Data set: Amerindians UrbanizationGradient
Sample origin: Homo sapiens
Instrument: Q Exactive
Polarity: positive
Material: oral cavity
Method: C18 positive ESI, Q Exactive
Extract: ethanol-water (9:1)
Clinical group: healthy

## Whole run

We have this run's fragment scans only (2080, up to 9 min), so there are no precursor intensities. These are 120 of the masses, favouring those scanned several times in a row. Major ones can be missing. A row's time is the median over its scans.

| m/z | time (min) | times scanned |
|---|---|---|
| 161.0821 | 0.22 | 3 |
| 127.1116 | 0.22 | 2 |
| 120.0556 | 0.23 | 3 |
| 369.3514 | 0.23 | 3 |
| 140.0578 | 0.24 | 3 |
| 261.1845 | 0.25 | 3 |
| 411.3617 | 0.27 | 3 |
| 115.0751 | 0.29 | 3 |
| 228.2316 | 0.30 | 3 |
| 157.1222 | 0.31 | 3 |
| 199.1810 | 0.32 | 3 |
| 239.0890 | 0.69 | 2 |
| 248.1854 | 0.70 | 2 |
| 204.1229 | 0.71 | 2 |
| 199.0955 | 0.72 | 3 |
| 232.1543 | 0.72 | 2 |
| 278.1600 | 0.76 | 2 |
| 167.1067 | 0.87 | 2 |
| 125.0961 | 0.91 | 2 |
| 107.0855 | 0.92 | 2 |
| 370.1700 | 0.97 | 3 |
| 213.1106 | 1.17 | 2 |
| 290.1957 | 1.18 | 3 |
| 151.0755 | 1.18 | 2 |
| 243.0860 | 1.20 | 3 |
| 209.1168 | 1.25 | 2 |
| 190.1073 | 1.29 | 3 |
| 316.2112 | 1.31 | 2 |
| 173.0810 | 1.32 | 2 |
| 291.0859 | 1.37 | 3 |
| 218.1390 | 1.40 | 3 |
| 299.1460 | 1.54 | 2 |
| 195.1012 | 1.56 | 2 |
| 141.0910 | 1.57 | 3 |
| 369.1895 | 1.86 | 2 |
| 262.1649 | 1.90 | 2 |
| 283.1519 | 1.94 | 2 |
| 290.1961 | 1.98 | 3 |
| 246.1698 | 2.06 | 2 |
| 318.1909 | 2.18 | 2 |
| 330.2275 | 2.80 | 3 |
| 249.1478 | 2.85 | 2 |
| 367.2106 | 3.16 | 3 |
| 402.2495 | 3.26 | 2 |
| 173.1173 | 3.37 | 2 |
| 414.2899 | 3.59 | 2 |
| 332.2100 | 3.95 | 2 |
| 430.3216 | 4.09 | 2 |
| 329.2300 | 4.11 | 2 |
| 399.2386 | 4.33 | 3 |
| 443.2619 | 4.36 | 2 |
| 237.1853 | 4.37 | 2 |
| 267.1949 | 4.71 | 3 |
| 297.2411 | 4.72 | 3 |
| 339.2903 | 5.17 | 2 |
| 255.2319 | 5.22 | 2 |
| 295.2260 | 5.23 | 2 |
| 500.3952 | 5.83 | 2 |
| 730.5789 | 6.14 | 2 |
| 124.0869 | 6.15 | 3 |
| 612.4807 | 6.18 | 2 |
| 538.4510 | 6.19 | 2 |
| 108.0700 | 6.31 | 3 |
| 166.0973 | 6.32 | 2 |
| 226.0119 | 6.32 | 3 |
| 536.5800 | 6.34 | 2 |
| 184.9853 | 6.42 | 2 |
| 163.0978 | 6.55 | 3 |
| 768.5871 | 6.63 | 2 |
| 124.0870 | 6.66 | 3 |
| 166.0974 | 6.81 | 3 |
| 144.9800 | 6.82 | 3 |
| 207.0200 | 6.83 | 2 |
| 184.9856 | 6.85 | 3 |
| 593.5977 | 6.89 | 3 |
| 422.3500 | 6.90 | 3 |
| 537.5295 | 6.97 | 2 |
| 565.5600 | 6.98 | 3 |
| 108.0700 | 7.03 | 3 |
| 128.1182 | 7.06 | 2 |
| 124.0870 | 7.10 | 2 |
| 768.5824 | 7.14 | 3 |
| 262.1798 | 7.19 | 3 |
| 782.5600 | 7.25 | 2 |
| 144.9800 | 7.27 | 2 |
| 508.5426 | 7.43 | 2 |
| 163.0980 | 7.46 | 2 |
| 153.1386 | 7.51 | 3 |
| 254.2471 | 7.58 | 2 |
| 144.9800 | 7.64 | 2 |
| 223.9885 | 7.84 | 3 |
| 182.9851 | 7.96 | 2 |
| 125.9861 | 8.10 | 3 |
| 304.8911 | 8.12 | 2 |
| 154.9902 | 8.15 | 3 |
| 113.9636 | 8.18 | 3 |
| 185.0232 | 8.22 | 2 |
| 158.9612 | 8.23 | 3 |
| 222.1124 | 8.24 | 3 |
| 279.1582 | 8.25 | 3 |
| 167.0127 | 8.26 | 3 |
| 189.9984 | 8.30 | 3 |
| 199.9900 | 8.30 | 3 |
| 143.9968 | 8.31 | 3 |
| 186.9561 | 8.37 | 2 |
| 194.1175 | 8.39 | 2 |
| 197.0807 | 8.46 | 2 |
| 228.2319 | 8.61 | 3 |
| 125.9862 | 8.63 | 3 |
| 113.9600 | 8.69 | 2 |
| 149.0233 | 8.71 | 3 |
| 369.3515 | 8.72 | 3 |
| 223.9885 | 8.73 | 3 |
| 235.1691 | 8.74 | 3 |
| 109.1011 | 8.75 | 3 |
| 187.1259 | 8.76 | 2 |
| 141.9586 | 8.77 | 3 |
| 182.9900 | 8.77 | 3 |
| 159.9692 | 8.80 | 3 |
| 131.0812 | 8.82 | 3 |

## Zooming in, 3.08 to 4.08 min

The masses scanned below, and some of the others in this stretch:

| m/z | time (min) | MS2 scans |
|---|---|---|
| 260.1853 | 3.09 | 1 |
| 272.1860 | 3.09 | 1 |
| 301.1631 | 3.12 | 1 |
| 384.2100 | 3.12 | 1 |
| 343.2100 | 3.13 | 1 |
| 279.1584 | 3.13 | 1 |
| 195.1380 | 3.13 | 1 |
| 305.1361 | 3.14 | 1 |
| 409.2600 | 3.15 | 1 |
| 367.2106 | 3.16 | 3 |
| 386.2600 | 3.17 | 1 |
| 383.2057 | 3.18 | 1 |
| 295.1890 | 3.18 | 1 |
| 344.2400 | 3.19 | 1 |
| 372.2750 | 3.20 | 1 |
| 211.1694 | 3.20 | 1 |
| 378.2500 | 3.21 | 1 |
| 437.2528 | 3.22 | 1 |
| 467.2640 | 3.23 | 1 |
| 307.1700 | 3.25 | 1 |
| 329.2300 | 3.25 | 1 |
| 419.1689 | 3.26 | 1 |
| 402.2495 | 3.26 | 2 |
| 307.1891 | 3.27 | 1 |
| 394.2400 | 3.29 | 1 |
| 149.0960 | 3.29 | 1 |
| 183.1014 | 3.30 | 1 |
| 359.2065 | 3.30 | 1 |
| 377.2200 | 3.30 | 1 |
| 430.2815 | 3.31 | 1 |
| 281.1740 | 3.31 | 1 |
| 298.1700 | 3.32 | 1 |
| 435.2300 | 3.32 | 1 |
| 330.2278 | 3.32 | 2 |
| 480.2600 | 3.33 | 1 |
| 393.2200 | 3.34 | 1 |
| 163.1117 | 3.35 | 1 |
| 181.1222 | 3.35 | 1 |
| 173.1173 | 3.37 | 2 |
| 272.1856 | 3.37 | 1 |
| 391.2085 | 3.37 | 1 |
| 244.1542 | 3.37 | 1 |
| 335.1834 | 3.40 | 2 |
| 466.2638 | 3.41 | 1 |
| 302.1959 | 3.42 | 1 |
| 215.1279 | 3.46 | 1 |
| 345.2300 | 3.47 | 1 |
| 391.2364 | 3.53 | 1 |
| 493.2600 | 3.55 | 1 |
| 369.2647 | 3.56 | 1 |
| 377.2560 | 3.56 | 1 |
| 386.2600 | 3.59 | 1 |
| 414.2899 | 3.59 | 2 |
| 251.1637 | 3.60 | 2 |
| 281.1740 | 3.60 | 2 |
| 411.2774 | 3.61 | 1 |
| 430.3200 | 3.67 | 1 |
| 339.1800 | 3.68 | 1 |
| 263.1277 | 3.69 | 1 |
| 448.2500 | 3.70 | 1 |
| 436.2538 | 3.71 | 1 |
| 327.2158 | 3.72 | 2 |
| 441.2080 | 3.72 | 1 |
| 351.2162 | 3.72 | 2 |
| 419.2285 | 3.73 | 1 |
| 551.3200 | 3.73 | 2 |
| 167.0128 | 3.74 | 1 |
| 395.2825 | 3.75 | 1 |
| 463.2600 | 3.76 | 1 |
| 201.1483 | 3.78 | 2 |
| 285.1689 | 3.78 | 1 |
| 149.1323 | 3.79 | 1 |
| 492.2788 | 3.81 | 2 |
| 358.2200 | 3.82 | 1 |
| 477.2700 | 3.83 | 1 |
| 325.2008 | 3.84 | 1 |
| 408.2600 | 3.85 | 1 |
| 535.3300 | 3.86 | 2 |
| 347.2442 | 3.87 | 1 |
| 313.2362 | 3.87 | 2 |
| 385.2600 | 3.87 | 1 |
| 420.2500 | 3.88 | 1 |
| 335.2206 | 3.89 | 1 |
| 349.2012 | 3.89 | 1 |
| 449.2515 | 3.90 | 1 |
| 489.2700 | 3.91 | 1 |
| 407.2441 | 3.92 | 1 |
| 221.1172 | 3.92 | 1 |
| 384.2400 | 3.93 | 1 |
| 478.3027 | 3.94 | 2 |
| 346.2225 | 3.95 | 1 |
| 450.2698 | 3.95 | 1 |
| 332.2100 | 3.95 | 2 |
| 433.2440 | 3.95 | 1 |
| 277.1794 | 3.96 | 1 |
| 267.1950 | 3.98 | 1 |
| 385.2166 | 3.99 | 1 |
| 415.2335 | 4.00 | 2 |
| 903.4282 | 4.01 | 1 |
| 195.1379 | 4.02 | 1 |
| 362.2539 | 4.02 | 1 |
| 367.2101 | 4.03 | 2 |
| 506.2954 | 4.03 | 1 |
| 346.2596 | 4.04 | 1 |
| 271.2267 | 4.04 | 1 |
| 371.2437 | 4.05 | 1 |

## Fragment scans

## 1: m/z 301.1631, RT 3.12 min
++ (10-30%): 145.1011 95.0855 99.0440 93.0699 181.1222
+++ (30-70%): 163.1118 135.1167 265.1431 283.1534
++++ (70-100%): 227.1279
Tentative composition C15H25O6+. This ion alone may not settle the call. Confidence 0.75.
Fragment ions:
  m/z 93.0699 C7H9+
  m/z 95.0855 C7H11+
  m/z 99.0440 C5H7O2+
  m/z 135.1167 C10H15+
  m/z 145.1011 C11H13+
  m/z 163.1118 C11H15O+
  m/z 181.1222 C11H17O2+
  m/z 227.1279 C12H19O4+ (loss of C3H6O2)
  m/z 265.1431 C15H21O4+ (loss of 2 H2O)
  m/z 283.1534 C15H23O5+ (loss of H2O)

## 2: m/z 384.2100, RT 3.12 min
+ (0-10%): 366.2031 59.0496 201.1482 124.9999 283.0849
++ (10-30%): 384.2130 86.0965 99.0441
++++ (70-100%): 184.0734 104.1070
Small ions: 104.1070 C5H14NO+, 86.0965 C5H12N+, 59.0496 C3H7O+. Possible markers: 104.1070 (choline).

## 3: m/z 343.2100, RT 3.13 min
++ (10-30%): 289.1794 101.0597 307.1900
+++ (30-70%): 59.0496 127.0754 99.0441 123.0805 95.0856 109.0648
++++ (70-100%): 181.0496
Ion C18H31O6+, likely [M+H]+ of C18H30O6; structure open. Confidence 0.81.
Fragment ions:
  m/z 59.0496 C3H7O+
  m/z 95.0856 C7H11+
  m/z 99.0441 C5H7O2+
  m/z 101.0597 C5H9O2+
  m/z 109.0648 C7H9O+
  m/z 127.0754 C7H11O2+
  m/z 181.0496 C9H9O4+
  m/z 289.1794 C18H25O3+ (loss of 3 H2O)
  m/z 307.1900 C18H27O4+ (loss of 2 H2O)

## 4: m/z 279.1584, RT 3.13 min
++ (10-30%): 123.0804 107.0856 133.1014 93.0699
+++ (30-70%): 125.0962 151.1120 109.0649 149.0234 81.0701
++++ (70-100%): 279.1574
Tentative composition C14H24NaO4+. This ion alone may not settle the call. Confidence 0.76.
Fragment ions:
  m/z 81.0701 C6H9+
  m/z 93.0699 C7H9+
  m/z 107.0856 C8H11+
  m/z 109.0649 C7H9O+
  m/z 151.1120 C10H15O+
  m/z 279.1574 C14H24NaO4+ precursor

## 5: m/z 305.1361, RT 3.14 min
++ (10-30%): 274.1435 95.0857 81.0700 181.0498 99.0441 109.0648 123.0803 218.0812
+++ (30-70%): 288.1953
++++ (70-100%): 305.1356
Ion C15H22NaO5+, likely [M+Na]+ of C15H22O5; structure open. Confidence 0.94.
Fragment ions:
  m/z 81.0700 C6H9+
  m/z 95.0857 C7H11+
  m/z 99.0441 C5H7O2+
  m/z 109.0648 C7H9O+
  m/z 181.0498 C9H9O4+
  m/z 305.1356 C15H22NaO5+ precursor

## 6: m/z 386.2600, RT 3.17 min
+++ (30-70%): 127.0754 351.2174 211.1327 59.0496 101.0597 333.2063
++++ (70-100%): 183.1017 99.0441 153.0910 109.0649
Small ions: 59.0496 C3H7O+.

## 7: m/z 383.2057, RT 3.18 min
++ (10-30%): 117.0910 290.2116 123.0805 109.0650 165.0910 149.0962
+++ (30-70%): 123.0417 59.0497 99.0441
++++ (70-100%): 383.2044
Tentative composition C18H32NaO7+. This spectrum alone may not be enough to confirm it. Confidence 0.59.
Candidates for C18H32O7 [M+Na]+, with the chance of each:
  Tributyl citrate, CCCCOC(=O)CC(O)(CC(=O)OCCCC)C(=O)OCCCC 0.43
  other 0.57
Fragment ions:
  m/z 59.0497 C3H7O+
  m/z 99.0441 C5H7O2+
  m/z 109.0650 C7H9O+
  m/z 117.0910 C6H13O2+
  m/z 123.0417 C5H8NaO2+
  m/z 149.0962 C10H13O+
  m/z 165.0910 C10H13O2+
  m/z 383.2044 C18H32NaO7+ precursor

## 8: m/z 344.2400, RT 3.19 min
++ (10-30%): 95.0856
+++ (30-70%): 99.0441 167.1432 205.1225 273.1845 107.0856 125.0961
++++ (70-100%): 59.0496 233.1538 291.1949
Small ions: 107.0856 C8H11+, 95.0856 C7H11+, 59.0496 C3H7O+.

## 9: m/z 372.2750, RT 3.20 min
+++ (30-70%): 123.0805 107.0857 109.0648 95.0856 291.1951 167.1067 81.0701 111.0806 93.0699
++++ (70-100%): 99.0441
Ion C20H38NO5+, likely [M+NH4]+ of C20H34O5; structure open. Confidence 0.85.
Fragment ions:
  m/z 81.0701 C6H9+
  m/z 93.0699 C7H9+
  m/z 95.0856 C7H11+
  m/z 99.0441 C5H7O2+
  m/z 107.0857 C8H11+
  m/z 109.0648 C7H9O+
  m/z 111.0806 C7H11O+
  m/z 167.1067 C10H15O2+
  m/z 291.1951 C18H27O3+

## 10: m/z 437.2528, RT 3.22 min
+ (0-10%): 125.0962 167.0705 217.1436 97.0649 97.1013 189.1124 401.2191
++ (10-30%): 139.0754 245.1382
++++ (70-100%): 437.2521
Formula candidates: C24H37O7+, score 0.90. Under C24H37O7+: peaks explained: 245.1382 C12H21O5+, 217.1436 C11H21O4+, 189.1124 C9H17O4+, 167.0705 C9H11O3+, 139.0754 C8H11O2+, 97.1013 C7H13+, 97.0649 C6H9O+.

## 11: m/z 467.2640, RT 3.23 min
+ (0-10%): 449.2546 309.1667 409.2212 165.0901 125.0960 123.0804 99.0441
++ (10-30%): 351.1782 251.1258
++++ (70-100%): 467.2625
Tentative composition C23H40NaO8+. This scan alone may not settle the call. Confidence 0.67.
Fragment ions:
  m/z 99.0441 C5H7O2+
  m/z 251.1258 C12H20NaO4+
  m/z 309.1667 C15H26NaO5+
  m/z 351.1782 C17H28NaO6+
  m/z 467.2625 C23H40NaO8+ precursor

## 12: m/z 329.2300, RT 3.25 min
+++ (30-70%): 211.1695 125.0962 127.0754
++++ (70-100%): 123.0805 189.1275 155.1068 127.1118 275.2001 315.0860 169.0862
Ion C18H33O5+, likely [M+H]+ of C18H32O5; structure open. Confidence 0.84.
Fragment ions:
  m/z 127.0754 C7H11O2+
  m/z 127.1118 C8H15O+
  m/z 155.1068 C9H15O2+
  m/z 169.0862 C9H13O3+
  m/z 211.1695 C13H23O2+
  m/z 275.2001 C18H27O2+ (loss of 3 H2O)

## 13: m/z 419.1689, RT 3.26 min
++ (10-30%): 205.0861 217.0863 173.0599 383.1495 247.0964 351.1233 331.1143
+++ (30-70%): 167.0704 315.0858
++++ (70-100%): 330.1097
[M+H]+ of C22H26O8; probably syringaresinol, COc1cc(C2OCC3C(c4cc(OC)c(O)c(OC)c4)OCC23)cc(OC)c1O or a near isomer. Confidence 0.78.
Candidates for C22H26O8 [M+H]+, with the chance of each:
  syringaresinol, COc1cc(C2OCC3C(c4cc(OC)c(O)c(OC)c4)OCC23)cc(OC)c1O 0.32
  other 0.68
Fragment ions:
  m/z 167.0704 C9H11O3+
  m/z 173.0599 C11H9O2+
  m/z 205.0861 C12H13O3+
  m/z 217.0863 C13H13O3+
  m/z 247.0964 C14H15O4+
  m/z 315.0858 C17H15O6+
  m/z 330.1097 C18H18O6+•
  m/z 351.1233 C21H19O5+
  m/z 383.1495 C22H23O6+ (loss of 2 H2O)

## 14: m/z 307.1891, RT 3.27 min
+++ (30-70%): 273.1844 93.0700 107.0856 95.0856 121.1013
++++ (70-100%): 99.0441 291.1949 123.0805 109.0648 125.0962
Tentative composition C18H27O4+. Confidence 0.58.
Fragment ions:
  m/z 93.0700 C7H9+
  m/z 95.0856 C7H11+
  m/z 99.0441 C5H7O2+
  m/z 107.0856 C8H11+
  m/z 109.0648 C7H9O+

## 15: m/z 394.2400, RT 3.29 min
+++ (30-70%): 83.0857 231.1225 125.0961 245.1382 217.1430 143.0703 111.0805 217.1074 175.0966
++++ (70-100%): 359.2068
Small ions: 83.0857 C6H11+.

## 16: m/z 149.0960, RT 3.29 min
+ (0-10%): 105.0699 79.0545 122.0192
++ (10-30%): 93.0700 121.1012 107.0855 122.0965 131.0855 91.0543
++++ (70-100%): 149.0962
Neutral losses: H2O to 131.0855, C2H2O to 107.0855. Formula candidates: C10H13O+, score 0.95. Under C10H13O+: assigned ions: 131.0855 C10H11+, 107.0855 C8H11+, 105.0699 C8H9+, 93.0700 C7H9+, 91.0543 C7H7+, 79.0545 C6H7+.

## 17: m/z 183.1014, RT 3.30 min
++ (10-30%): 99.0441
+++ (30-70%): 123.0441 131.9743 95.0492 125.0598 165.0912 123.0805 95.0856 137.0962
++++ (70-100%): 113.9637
Ion C10H15O3+, likely [M+H]+ of C10H14O3; structure open. Confidence 0.80.
Fragment ions:
  m/z 95.0492 C6H7O+ (loss of C4H8O2)
  m/z 95.0856 C7H11+ (loss of C3H4O3)
  m/z 99.0441 C5H7O2+ (loss of C5H8O)
  m/z 123.0441 C7H7O2+ (loss of C3H8O)
  m/z 125.0598 C7H9O2+ (loss of C3H6O)
  m/z 137.0962 C9H13O+ (loss of CH2O2)
  m/z 165.0912 C10H13O2+ (loss of H2O)

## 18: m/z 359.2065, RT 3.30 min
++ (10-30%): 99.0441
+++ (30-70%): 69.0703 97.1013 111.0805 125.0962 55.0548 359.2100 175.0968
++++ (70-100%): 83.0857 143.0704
Ion C18H31O7+, likely [M+H]+ of C18H30O7; structure open. Confidence 0.81.
Candidates for C18H30O7 [M+H]+, with the chance of each:
  9-[(8-carboxyoctanoyl)oxy]-9-oxononanoic acid, O=C(O)CCCCCCCC(=O)OC(=O)CCCCCCCC(=O)O 0.13
  other 0.87
Fragment ions:
  m/z 55.0548 C4H7+
  m/z 69.0703 C5H9+
  m/z 83.0857 C6H11+
  m/z 97.1013 C7H13+
  m/z 99.0441 C5H7O2+
  m/z 111.0805 C7H11O+
  m/z 143.0704 C7H11O3+
  m/z 175.0968 C8H15O4+
  m/z 359.2100 C18H31O7+ precursor

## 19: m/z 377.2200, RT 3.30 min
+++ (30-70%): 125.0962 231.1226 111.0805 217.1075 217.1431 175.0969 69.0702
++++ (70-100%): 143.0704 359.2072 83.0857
Small ions: 83.0857 C6H11+, 69.0702 C5H9+. Formula candidates: C19H29N4O4+, score 0.11.

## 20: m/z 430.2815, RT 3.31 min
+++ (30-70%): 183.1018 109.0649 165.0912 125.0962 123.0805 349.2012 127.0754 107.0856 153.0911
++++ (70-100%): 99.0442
Ion C22H40NO7+, likely [M+NH4]+ of C22H36O7; structure open. This scan alone may not settle the call. Confidence 0.79.
Fragment ions:
  m/z 99.0442 C5H7O2+
  m/z 107.0856 C8H11+
  m/z 109.0649 C7H9O+
  m/z 127.0754 C7H11O2+
  m/z 153.0911 C9H13O2+
  m/z 165.0912 C10H13O2+
  m/z 183.1018 C10H15O3+
  m/z 349.2012 C20H29O5+

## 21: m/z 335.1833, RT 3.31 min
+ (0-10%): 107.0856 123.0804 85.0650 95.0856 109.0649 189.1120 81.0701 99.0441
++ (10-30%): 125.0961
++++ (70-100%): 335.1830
Ion C17H28NaO5+, likely [M+Na]+ of C17H28O5; structure open. This ion alone may not settle the call. Confidence 0.85.
Fragment ions:
  m/z 81.0701 C6H9+
  m/z 85.0650 C5H9O+
  m/z 95.0856 C7H11+
  m/z 99.0441 C5H7O2+
  m/z 107.0856 C8H11+
  m/z 109.0649 C7H9O+
  m/z 189.1120 C9H17O4+
  m/z 335.1830 C17H28NaO5+ precursor

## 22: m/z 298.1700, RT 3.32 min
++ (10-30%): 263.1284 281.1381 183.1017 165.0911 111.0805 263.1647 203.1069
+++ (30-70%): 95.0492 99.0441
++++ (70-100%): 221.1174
Unassigned.

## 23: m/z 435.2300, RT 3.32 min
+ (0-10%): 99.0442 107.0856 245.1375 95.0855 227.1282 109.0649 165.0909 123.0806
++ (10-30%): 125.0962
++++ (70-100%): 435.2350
Small ions: 107.0856 C8H11+, 95.0855 C7H11+.

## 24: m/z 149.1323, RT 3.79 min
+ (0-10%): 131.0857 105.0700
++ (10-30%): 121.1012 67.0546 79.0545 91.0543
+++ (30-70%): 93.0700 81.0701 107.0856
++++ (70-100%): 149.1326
The ion is C11H17+. Confidence 1.00.
Fragment ions:
  m/z 67.0546 C5H7+ (loss of C6H10)
  m/z 79.0545 C6H7+ (loss of C5H10)
  m/z 81.0701 C6H9+ (loss of C5H8)
  m/z 91.0543 C7H7+ (loss of C4H10)
  m/z 93.0700 C7H9+ (loss of C4H8)
  m/z 105.0700 C8H9+ (loss of C3H8)
  m/z 107.0856 C8H11+ (loss of C3H6)
  m/z 149.1326 C11H17+ precursor

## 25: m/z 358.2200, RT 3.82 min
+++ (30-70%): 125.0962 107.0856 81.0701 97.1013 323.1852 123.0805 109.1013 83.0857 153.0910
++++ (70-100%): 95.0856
Ion C18H32NO6+, likely [M+NH4]+ of C18H28O6; structure open. Confidence 0.96.
Fragment ions:
  m/z 81.0701 C6H9+
  m/z 83.0857 C6H11+
  m/z 95.0856 C7H11+
  m/z 97.1013 C7H13+
  m/z 107.0856 C8H11+
  m/z 109.1013 C8H13+
  m/z 153.0910 C9H13O2+
  m/z 323.1852 C18H27O5+ (loss of H2O + NH3)

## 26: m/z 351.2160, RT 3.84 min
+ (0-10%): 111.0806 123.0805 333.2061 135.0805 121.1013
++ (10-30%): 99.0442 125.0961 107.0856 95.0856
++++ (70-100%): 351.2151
Ion C20H31O5+, likely [M+H]+ of C20H30O5; structure open. Confidence 0.79.
Fragment ions:
  m/z 95.0856 C7H11+
  m/z 99.0442 C5H7O2+
  m/z 107.0856 C8H11+
  m/z 111.0806 C7H11O+
  m/z 333.2061 C20H29O4+ (loss of H2O)
  m/z 351.2151 C20H31O5+ precursor

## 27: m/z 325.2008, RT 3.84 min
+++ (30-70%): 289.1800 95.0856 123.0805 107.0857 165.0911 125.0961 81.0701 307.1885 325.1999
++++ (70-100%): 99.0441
The ion is C18H29O5+. Confidence 1.00.
Fragment ions:
  m/z 81.0701 C6H9+
  m/z 95.0856 C7H11+
  m/z 99.0441 C5H7O2+
  m/z 107.0857 C8H11+
  m/z 165.0911 C10H13O2+
  m/z 289.1800 C18H25O3+ (loss of 2 H2O)
  m/z 325.1999 C18H29O5+ precursor

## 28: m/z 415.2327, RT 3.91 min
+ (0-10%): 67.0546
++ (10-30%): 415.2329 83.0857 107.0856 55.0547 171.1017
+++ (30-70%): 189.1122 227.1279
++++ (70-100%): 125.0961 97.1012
The ion is C21H35O8+. Confidence 0.94.
Fragment ions:
  m/z 55.0547 C4H7+
  m/z 67.0546 C5H7+
  m/z 83.0857 C6H11+
  m/z 97.1012 C7H13+
  m/z 107.0856 C8H11+
  m/z 171.1017 C9H15O3+
  m/z 189.1122 C9H17O4+
  m/z 227.1279 C12H19O4+
  m/z 415.2329 C21H35O8+ precursor

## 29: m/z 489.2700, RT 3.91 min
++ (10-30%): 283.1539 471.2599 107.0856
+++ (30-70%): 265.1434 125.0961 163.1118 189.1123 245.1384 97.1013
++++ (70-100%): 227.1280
The ion is C24H41O10+. Confidence 0.98.
Fragment ions:
  m/z 97.1013 C7H13+
  m/z 107.0856 C8H11+
  m/z 163.1118 C11H15O+
  m/z 189.1123 C9H17O4+
  m/z 227.1280 C12H19O4+
  m/z 245.1384 C12H21O5+
  m/z 265.1434 C15H21O4+
  m/z 283.1539 C15H23O5+
  m/z 471.2599 C24H39O9+ (loss of H2O)

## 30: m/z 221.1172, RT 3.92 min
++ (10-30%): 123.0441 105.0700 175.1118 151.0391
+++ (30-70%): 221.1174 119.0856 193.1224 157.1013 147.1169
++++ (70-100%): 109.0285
The ion is C13H17O3+. Confidence 1.00.
Fragment ions:
  m/z 105.0700 C8H9+
  m/z 109.0285 C6H5O2+
  m/z 119.0856 C9H11+
  m/z 123.0441 C7H7O2+ (loss of C6H10O)
  m/z 147.1169 C11H15+ (loss of C2H2O3)
  m/z 151.0391 C8H7O3+ (loss of C5H10)
  m/z 157.1013 C12H13+ (loss of CH2O2 + H2O)
  m/z 175.1118 C12H15O+ (loss of CH2O2)
  m/z 193.1224 C12H17O2+ (loss of CO)
  m/z 221.1174 C13H17O3+ precursor

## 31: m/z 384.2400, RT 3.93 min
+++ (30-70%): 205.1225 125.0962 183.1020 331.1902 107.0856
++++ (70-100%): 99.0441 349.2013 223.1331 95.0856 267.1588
Ion C20H34NO6+, likely [M+NH4]+ of C20H30O6; structure open. Confidence 0.93.
Fragment ions:
  m/z 95.0856 C7H11+
  m/z 99.0441 C5H7O2+
  m/z 107.0856 C8H11+
  m/z 183.1020 C10H15O3+
  m/z 205.1225 C13H17O2+
  m/z 223.1331 C13H19O3+
  m/z 267.1588 C15H23O4+
  m/z 331.1902 C20H27O4+ (loss of 2 H2O + NH3)
  m/z 349.2013 C20H29O5+ (loss of H2O + NH3)

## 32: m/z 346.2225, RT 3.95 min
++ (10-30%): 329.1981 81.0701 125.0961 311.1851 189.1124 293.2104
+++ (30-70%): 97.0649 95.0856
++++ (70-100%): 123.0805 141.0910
Ion C17H32NO6+, likely [M+NH4]+ of C17H28O6; structure open. Confidence 0.92.
Fragment ions:
  m/z 81.0701 C6H9+
  m/z 95.0856 C7H11+
  m/z 97.0649 C6H9O+
  m/z 141.0910 C8H13O2+
  m/z 189.1124 C9H17O4+
  m/z 311.1851 C17H27O5+ (loss of H2O + NH3)

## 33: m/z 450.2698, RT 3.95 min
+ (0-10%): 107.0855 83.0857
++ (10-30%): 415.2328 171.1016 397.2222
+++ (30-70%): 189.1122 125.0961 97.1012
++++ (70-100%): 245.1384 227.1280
Tentative composition C21H40NO9+.
Fragment ions:
  m/z 83.0857 C6H11+
  m/z 97.1012 C7H13+
  m/z 107.0855 C8H11+
  m/z 171.1016 C9H15O3+
  m/z 189.1122 C9H17O4+
  m/z 227.1280 C12H19O4+
  m/z 245.1384 C12H21O5+
  m/z 397.2222 C21H33O7+ (loss of 2 H2O + NH3)
  m/z 415.2328 C21H35O8+ (loss of H2O + NH3)

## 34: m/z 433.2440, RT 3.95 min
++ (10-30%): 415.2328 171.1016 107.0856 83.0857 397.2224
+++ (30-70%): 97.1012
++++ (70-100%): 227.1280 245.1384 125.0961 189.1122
Tentative composition C21H37O9+.
Fragment ions:
  m/z 83.0857 C6H11+
  m/z 97.1012 C7H13+
  m/z 107.0856 C8H11+
  m/z 171.1016 C9H15O3+
  m/z 189.1122 C9H17O4+
  m/z 227.1280 C12H19O4+
  m/z 245.1384 C12H21O5+
  m/z 397.2224 C21H33O7+ (loss of 2 H2O)
  m/z 415.2328 C21H35O8+ (loss of H2O)

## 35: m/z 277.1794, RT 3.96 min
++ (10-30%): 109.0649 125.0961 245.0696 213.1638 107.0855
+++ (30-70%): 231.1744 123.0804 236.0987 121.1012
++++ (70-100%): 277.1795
The ion is C17H25O3+. Confidence 1.00.
Candidates for C17H24O3 [M+H]+, with the chance of each:
  13-Keto-8(14)-Podocarpen-18-oic acid, CC1(C(=O)O)CCCC2(C)C3CCC(=O)C=C3CCC12 0.44
  other 0.56
Fragment ions:
  m/z 107.0855 C8H11+
  m/z 109.0649 C7H9O+
  m/z 213.1638 C16H21+ (loss of CH2O2 + H2O)
  m/z 231.1744 C16H23O+ (loss of CH2O2)
  m/z 277.1795 C17H25O3+ precursor

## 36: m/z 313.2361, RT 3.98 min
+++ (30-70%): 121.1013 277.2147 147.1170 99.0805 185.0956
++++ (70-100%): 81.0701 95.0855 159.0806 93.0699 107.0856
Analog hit: FA 18:3;O | [M+H]+ | delta +18.0106 | +H2O. That gives C18H33O4+. Treat the relationship as a lead only.
Fragment ions:
  m/z 81.0701 C6H9+
  m/z 93.0699 C7H9+
  m/z 95.0855 C7H11+
  m/z 99.0805 C6H11O+
  m/z 107.0856 C8H11+
  m/z 147.1170 C11H15+

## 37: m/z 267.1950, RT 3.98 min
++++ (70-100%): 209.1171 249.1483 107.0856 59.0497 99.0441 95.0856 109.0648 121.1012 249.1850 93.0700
The ion is C16H27O3+. Confidence 0.94.
Fragment ions:
  m/z 59.0497 C3H7O+
  m/z 93.0700 C7H9+
  m/z 95.0856 C7H11+
  m/z 99.0441 C5H7O2+
  m/z 107.0856 C8H11+
  m/z 109.0648 C7H9O+
  m/z 209.1171 C12H17O3+ (loss of C4H10)
  m/z 249.1850 C16H25O2+ (loss of H2O)

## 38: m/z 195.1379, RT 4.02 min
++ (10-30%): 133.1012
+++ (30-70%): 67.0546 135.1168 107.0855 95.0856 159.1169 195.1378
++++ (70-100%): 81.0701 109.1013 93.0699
The ion is C12H19O2+. Confidence 1.00.
Fragment ions:
  m/z 67.0546 C5H7+
  m/z 81.0701 C6H9+
  m/z 93.0699 C7H9+
  m/z 95.0856 C7H11+
  m/z 107.0855 C8H11+ (loss of C4H8O2)
  m/z 109.1013 C8H13+ (loss of C4H6O2)
  m/z 135.1168 C10H15+ (loss of C2H4O2)
  m/z 159.1169 C12H15+ (loss of 2 H2O)
  m/z 195.1378 C12H19O2+ precursor

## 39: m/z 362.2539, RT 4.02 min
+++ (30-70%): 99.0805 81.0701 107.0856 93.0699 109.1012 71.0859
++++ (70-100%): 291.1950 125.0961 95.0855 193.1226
Ion C18H36NO6+, likely [M+NH4]+ of C18H32O6; structure open. Confidence 0.98.
Fragment ions:
  m/z 71.0859 C5H11+
  m/z 81.0701 C6H9+
  m/z 93.0699 C7H9+
  m/z 95.0855 C7H11+
  m/z 99.0805 C6H11O+
  m/z 107.0856 C8H11+
  m/z 109.1012 C8H13+
  m/z 193.1226 C12H17O2+
  m/z 291.1950 C18H27O3+

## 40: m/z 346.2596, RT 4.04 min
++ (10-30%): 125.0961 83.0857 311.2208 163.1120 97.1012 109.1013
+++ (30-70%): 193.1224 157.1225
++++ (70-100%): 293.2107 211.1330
Ion C18H36NO5+, likely [M+NH4]+ of C18H32O5; structure open. Confidence 0.99.
Fragment ions:
  m/z 83.0857 C6H11+
  m/z 97.1012 C7H13+
  m/z 109.1013 C8H13+
  m/z 157.1225 C9H17O2+
  m/z 163.1120 C11H15O+
  m/z 293.2107 C18H29O3+ (loss of 2 H2O + NH3)
  m/z 311.2208 C18H31O4+ (loss of H2O + NH3)

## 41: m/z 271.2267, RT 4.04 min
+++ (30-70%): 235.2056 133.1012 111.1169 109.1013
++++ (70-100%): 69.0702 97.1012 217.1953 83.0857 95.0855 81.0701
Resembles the [M+H]+ spectrum of 16-hydroxypalmitic acid (O=C(O)CCCCCCCCCCCCCCCO, m/z 273.2424); the precursor differs by -H2. Formula C16H30O3, [M+H]+. Likely change: two fewer hydrogens (one more ring or double bond). The scaffold is a hypothesis.
Fragment ions:
  m/z 69.0702 C5H9+
  m/z 81.0701 C6H9+
  m/z 83.0857 C6H11+
  m/z 95.0855 C7H11+
  m/z 97.1012 C7H13+
  m/z 109.1013 C8H13+
  m/z 111.1169 C8H15+
  m/z 217.1953 C16H25+ (loss of 3 H2O)
  m/z 235.2056 C16H27O+ (loss of 2 H2O)

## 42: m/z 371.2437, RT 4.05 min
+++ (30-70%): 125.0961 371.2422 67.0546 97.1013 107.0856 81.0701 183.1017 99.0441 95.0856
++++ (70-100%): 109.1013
Tentative composition C20H35O6+. This ion alone may not settle the call. Confidence 0.90.
Fragment ions:
  m/z 67.0546 C5H7+
  m/z 81.0701 C6H9+
  m/z 95.0856 C7H11+
  m/z 97.1013 C7H13+
  m/z 99.0441 C5H7O2+
  m/z 107.0856 C8H11+
  m/z 109.1013 C8H13+
  m/z 183.1017 C10H15O3+
  m/z 371.2422 C20H35O6+ precursor

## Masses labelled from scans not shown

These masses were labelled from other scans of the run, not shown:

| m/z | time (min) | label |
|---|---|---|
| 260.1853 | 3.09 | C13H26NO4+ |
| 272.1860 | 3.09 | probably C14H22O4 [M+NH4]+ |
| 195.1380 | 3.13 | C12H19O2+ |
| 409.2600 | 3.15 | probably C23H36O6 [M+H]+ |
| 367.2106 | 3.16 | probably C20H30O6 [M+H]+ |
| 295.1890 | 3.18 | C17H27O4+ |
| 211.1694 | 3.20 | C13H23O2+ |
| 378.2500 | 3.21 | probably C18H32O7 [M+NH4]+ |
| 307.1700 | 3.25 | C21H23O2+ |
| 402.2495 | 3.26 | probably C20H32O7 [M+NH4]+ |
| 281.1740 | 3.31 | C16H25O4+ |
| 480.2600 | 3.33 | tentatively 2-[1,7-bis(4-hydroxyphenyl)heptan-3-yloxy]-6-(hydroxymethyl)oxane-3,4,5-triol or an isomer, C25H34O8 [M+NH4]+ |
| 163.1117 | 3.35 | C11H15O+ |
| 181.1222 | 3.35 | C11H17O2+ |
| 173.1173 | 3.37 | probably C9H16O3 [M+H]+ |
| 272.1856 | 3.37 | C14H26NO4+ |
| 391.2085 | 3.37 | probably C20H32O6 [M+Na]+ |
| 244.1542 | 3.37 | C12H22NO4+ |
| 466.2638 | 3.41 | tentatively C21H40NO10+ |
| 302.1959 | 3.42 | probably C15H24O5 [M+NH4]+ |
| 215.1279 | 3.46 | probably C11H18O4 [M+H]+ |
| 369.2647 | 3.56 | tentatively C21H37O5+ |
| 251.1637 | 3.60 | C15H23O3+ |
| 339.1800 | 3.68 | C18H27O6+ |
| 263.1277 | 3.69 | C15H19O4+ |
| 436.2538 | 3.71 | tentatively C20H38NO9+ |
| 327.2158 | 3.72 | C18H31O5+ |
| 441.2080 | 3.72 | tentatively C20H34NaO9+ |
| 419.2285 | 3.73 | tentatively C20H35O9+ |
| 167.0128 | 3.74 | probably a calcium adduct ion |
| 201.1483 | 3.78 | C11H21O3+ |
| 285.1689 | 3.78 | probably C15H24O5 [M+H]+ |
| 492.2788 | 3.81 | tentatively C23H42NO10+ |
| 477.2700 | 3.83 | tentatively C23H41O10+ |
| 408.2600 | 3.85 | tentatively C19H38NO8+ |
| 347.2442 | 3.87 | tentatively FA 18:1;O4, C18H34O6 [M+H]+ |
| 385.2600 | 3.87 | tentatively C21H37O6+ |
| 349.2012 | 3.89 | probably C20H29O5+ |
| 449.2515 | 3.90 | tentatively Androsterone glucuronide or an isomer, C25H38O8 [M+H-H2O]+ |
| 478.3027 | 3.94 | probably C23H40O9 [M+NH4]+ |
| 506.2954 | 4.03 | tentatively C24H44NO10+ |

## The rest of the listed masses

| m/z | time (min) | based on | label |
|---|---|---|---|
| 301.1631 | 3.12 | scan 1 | tentatively C15H25O6+ |
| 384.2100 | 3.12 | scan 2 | unlabelled |
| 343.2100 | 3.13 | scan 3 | probably C18H30O6 [M+H]+ |
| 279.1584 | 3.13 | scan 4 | tentatively C14H24NaO4+ |
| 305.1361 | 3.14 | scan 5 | probably C15H22O5 [M+Na]+ |
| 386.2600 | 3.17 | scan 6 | unlabelled |
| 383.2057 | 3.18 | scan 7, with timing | probably [M+Na]+ of the molecule that gives 378.2500 (C18H32O7) |
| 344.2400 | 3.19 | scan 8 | unlabelled |
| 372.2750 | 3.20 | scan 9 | probably C20H34O5 [M+NH4]+ |
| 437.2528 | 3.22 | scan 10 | unlabelled |
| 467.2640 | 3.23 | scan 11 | tentatively C23H40NaO8+ |
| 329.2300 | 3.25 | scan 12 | probably C18H32O5 [M+H]+ |
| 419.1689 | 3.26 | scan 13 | likely syringaresinol or an isomer, C22H26O8 [M+H]+ |
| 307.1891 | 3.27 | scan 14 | tentatively C18H27O4+ |
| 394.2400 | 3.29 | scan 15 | unlabelled |
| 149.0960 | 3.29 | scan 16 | unlabelled |
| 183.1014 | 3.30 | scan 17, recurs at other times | probably C10H14O3 [M+H]+ (perhaps background, or a peak's tail) |
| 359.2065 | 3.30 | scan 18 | probably C18H30O7 [M+H]+ |
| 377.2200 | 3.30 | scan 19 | unlabelled |
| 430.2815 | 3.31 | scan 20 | probably C22H36O7 [M+NH4]+ |
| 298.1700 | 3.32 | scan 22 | unlabelled |
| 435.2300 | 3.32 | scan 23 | unlabelled |
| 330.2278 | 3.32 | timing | probably [M+NH4]+ of the molecule that gives 335.1834 (C17H28O5) |
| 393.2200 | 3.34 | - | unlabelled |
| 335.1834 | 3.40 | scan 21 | probably C17H28O5 [M+Na]+ |
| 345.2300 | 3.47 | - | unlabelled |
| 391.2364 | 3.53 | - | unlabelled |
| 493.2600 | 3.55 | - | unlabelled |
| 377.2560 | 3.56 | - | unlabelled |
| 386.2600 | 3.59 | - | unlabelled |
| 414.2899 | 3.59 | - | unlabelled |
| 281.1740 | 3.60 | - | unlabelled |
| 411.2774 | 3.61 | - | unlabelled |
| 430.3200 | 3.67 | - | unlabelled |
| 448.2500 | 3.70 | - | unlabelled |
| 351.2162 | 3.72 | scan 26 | probably C20H30O5 [M+H]+ |
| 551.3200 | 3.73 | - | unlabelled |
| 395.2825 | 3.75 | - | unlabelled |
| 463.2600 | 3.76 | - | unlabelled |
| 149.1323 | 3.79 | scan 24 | C11H17+ |
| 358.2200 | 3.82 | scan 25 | probably C18H28O6 [M+NH4]+ |
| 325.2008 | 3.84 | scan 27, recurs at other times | C18H29O5+ (perhaps background, or a peak's tail) |
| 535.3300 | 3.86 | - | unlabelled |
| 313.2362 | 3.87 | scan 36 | C18H33O4+ |
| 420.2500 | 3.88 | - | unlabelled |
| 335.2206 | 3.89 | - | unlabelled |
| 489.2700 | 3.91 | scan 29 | C24H41O10+ |
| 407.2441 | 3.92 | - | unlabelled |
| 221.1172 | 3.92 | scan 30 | C13H17O3+ |
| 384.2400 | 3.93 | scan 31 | probably C20H30O6 [M+NH4]+ |
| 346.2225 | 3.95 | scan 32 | probably C17H28O6 [M+NH4]+ |
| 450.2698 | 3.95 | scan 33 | tentatively C21H40NO9+ |
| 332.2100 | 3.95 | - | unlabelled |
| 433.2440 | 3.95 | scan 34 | tentatively C21H37O9+ |
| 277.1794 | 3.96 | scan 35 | C17H25O3+ |
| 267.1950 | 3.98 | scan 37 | C16H27O3+ |
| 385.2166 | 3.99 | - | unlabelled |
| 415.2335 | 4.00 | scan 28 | C21H35O8+ |
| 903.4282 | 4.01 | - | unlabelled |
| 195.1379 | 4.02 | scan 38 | C12H19O2+ |
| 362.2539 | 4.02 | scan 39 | probably C18H32O6 [M+NH4]+ |
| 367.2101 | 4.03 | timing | probably [M+Na]+ of the molecule that gives 362.2539 (C18H32O6) |
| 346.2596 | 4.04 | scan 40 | probably C18H32O5 [M+NH4]+ |
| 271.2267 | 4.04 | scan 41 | probably C16H30O3 [M+H]+ |
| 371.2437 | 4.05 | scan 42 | tentatively C20H35O6+ |

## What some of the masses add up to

- At 3.21 min, 2 masses probably come from one molecule, C18H32O7: 378.2500 [M+NH4]+ and 383.2057 [M+Na]+.
- At 3.40 min, 2 masses probably come from one molecule, C17H28O5: 335.1834 [M+Na]+ and 330.2278 [M+NH4]+.
- At 4.02 min, 2 masses probably come from one molecule, C18H32O6: 362.2539 [M+NH4]+ and 367.2101 [M+Na]+.